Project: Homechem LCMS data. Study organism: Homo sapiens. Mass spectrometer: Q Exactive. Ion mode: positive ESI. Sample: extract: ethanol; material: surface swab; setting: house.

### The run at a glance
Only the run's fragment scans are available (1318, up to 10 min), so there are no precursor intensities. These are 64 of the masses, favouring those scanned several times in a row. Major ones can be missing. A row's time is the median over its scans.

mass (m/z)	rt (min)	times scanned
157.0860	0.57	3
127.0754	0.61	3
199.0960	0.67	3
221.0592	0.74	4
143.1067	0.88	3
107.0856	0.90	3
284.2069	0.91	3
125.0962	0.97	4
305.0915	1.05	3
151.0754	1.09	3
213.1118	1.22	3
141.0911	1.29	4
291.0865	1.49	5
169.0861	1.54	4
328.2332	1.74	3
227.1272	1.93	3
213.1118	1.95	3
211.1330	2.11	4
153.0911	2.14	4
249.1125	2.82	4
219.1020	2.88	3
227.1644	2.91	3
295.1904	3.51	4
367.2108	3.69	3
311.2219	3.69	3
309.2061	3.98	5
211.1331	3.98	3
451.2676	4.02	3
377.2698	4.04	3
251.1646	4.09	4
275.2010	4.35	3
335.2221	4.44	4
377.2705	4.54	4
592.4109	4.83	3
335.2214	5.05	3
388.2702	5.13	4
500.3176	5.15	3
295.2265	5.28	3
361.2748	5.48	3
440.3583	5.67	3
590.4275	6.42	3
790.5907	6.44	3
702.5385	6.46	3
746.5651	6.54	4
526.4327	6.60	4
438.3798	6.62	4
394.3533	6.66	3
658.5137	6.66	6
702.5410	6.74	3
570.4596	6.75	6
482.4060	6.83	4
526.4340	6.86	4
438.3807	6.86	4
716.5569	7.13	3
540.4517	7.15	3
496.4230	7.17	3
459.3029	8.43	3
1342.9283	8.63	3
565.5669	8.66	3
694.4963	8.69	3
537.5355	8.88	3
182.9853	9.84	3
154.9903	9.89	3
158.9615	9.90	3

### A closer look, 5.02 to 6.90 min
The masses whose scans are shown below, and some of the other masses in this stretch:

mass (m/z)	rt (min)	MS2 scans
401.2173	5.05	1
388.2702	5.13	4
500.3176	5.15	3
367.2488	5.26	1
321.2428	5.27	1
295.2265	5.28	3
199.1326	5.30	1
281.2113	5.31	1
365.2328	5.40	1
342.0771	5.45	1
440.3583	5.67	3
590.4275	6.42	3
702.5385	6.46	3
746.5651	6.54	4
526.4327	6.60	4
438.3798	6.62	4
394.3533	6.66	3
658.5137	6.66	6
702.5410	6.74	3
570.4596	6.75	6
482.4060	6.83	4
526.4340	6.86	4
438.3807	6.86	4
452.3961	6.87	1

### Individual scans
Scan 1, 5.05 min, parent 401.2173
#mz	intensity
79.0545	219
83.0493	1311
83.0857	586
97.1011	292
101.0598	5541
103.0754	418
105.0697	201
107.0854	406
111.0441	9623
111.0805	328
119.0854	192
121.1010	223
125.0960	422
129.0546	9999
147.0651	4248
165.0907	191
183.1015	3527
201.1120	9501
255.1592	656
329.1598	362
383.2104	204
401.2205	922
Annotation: Composition C20H33O8+; not identified further. Confidence 1.00. Class: Carboxylic acids and derivatives.
Peak formulas, by exact mass:
  83.0493 = C5H7O+
  83.0857 = C6H11+
  101.0598 = C5H9O2+
  103.0754 = C5H11O2+
  107.0854 = C8H11+
  111.0441 = C6H7O2+
  125.0960 = C8H13O+
  129.0546 = C6H9O3+
  147.0651 = C6H11O4+
  183.1015 = C10H15O3+
  201.1120 = C10H17O4+
  255.1592 = C14H23O4+
  401.2205 = precursor

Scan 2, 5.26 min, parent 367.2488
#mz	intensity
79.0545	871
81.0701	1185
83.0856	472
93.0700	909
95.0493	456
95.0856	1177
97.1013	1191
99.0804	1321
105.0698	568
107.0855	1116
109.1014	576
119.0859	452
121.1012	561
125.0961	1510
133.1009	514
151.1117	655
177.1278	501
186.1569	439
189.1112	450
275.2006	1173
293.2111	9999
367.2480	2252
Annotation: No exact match. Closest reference: FA 18:2;O3 ([M+H-H2O]+ 311.2217), shifted by +56.0262 (+C3H4O). That gives C21H35O5+. The scaffold is a hypothesis.
Peak formulas, by exact mass:
  79.0545 = C6H7+
  81.0701 = C6H9+
  83.0856 = C6H11+
  93.0700 = C7H9+
  95.0493 = C6H7O+
  95.0856 = C7H11+
  97.1013 = C7H13+
  105.0698 = C8H9+
  107.0855 = C8H11+
  109.1014 = C8H13+
  119.0859 = C9H11+
  121.1012 = C9H13+
  125.0961 = C8H13O+
  133.1009 = C10H13+
  151.1117 = C10H15O+
  177.1278 = C12H17O+
  275.2006 = C18H27O2+
  293.2111 = C18H29O3+
  367.2480 = precursor

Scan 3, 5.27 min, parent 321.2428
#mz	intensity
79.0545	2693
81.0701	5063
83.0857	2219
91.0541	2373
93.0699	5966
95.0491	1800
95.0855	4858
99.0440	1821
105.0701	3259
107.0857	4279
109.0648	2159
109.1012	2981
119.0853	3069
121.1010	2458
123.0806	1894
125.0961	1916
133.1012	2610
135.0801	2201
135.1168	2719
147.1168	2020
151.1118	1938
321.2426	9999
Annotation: Composition C20H33O3+; not identified further. Confidence 1.00.
Peak formulas, by exact mass:
  79.0545 = C6H7+
  81.0701 = C6H9+
  83.0857 = C6H11+
  91.0541 = C7H7+
  93.0699 = C7H9+
  95.0491 = C6H7O+
  95.0855 = C7H11+
  99.0440 = C5H7O2+
  105.0701 = C8H9+
  107.0857 = C8H11+
  109.0648 = C7H9O+
  109.1012 = C8H13+
  119.0853 = C9H11+
  121.1010 = C9H13+
  123.0806 = C8H11O+
  125.0961 = C8H13O+
  133.1012 = C10H13+
  135.0801 = C9H11O+
  135.1168 = C10H15+
  147.1168 = C11H15+
  151.1118 = C10H15O+
  321.2426 = precursor

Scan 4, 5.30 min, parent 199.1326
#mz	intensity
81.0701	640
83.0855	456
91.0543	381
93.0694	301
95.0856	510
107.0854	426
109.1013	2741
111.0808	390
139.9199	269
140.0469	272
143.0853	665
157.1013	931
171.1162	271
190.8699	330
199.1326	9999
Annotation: Composition C11H19O3+; not identified further. Confidence 0.99.
Peak formulas, by exact mass:
  81.0701 = C6H9+
  83.0855 = C6H11+
  91.0543 = C7H7+
  93.0694 = C7H9+
  95.0856 = C7H11+
  107.0854 = C8H11+
  109.1013 = C8H13+
  111.0808 = C7H11O+
  199.1326 = precursor

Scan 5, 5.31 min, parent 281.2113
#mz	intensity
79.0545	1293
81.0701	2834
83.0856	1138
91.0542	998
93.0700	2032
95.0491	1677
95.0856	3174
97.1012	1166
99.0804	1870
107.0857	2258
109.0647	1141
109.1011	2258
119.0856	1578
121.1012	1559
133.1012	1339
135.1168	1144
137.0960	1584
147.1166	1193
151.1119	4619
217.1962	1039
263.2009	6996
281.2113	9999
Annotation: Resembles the [M+H-2H2O]+ spectrum of FA 18:2;O3 (m/z 293.2111); the precursor differs by -C. That gives C17H29O3+. Treat the relationship as a lead only.
Peak formulas, by exact mass:
  79.0545 = C6H7+
  81.0701 = C6H9+
  83.0856 = C6H11+
  91.0542 = C7H7+
  93.0700 = C7H9+
  95.0491 = C6H7O+
  95.0856 = C7H11+
  97.1012 = C7H13+
  107.0857 = C8H11+
  109.0647 = C7H9O+
  109.1011 = C8H13+
  119.0856 = C9H11+
  121.1012 = C9H13+
  133.1012 = C10H13+
  135.1168 = C10H15+
  137.0960 = C9H13O+
  147.1166 = C11H15+
  151.1119 = C10H15O+
  217.1962 = C16H25+
  263.2009 = C17H27O2+
  281.2113 = precursor

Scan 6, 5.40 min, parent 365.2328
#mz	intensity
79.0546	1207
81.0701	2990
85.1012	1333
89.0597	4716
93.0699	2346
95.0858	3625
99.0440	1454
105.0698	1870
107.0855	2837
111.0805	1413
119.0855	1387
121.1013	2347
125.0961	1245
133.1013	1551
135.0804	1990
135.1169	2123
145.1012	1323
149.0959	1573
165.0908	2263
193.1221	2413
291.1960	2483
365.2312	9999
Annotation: Composition C21H33O5+; not identified further. Confidence 0.98.
Peak formulas, by exact mass:
  79.0546 = C6H7+
  81.0701 = C6H9+
  85.1012 = C6H13+
  93.0699 = C7H9+
  95.0858 = C7H11+
  99.0440 = C5H7O2+
  105.0698 = C8H9+
  107.0855 = C8H11+
  111.0805 = C7H11O+
  119.0855 = C9H11+
  121.1013 = C9H13+
  125.0961 = C8H13O+
  133.1013 = C10H13+
  135.0804 = C9H11O+
  135.1169 = C10H15+
  145.1012 = C11H13+
  149.0959 = C10H13O+
  165.0908 = C10H13O2+
  193.1221 = C12H17O2+
  291.1960 = C18H27O3+
  365.2312 = precursor

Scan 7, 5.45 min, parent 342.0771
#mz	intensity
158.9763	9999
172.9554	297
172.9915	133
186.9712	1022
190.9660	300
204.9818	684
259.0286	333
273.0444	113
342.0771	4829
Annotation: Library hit: Propiconazole; C15H17Cl2N3O2; [M+H]+; C1(Cn2cncn2)(c2ccc(Cl)cc2Cl)OCC(CCC)O1. Belongs to Benzenoids > Benzene and substituted derivatives.
Peak formulas, by exact mass:
  158.9763 = C7H5Cl2+
  172.9554 = C7H3Cl2O+
  186.9712 = C8H5Cl2O+
  190.9660 = C7H5Cl2O2+
  204.9818 = C8H7Cl2O2+
  259.0286 = C12H13Cl2O2+ (piece *C1(c2ccc(Cl)cc2Cl)OCC(CCC)O1)
  273.0444 = C13H15Cl2O2+ (piece *CC1(c2ccc(Cl)cc2Cl)OCC(CCC)O1)
  342.0771 = precursor

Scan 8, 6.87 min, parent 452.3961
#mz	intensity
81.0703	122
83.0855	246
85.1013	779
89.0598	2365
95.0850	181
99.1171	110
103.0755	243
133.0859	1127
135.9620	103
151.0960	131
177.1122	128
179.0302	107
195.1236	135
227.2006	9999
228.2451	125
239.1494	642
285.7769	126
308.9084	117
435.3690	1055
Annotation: Tentatively CCCCCCCCCCCCCCOCCOCCOCCOCCOCCO or a related isomer (C24H50O6, [M+NH4]+). Confidence 0.51. Class: Organooxygen compounds. This scan alone may not settle the call.
Chance of each structure for C24H50O6 [M+NH4]+:
  CCCCCCCCCCCCCCOCCOCCOCCOCCOCCO 18%
  not listed 82%
Peak formulas, by exact mass:
  85.1013 = C6H13+
  227.2006 = C14H27O2+
  239.1494 = C10H23O6+
  435.3690 = C24H51O6+

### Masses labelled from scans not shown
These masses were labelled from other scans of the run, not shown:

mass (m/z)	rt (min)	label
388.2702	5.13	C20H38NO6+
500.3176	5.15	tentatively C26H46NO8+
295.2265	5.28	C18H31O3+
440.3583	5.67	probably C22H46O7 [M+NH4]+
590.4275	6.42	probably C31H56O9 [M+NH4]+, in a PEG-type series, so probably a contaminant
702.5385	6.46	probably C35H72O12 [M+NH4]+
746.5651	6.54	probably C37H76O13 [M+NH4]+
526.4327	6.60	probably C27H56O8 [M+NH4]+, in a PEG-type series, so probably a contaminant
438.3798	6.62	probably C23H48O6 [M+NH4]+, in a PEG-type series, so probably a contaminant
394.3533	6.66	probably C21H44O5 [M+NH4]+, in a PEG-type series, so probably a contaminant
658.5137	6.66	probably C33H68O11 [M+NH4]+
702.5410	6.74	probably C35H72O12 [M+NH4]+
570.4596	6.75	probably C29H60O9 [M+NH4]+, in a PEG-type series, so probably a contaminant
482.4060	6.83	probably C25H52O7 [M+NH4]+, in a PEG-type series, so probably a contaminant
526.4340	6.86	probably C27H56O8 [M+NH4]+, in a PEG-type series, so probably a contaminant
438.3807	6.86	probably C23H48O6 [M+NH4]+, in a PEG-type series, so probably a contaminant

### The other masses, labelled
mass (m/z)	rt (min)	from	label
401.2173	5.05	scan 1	C20H33O8+
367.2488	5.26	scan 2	C21H35O5+
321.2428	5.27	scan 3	C20H33O3+
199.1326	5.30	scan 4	C11H19O3+
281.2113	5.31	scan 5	C17H29O3+
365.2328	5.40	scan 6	C21H33O5+
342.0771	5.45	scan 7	putatively Propiconazole, C15H17Cl2N3O2 [M+H]+
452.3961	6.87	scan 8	tentatively CCCCCCCCCCCCCCOCCOCCOCCOCCOCCO or an isomer, C24H50O6 [M+NH4]+, usually a lab contaminant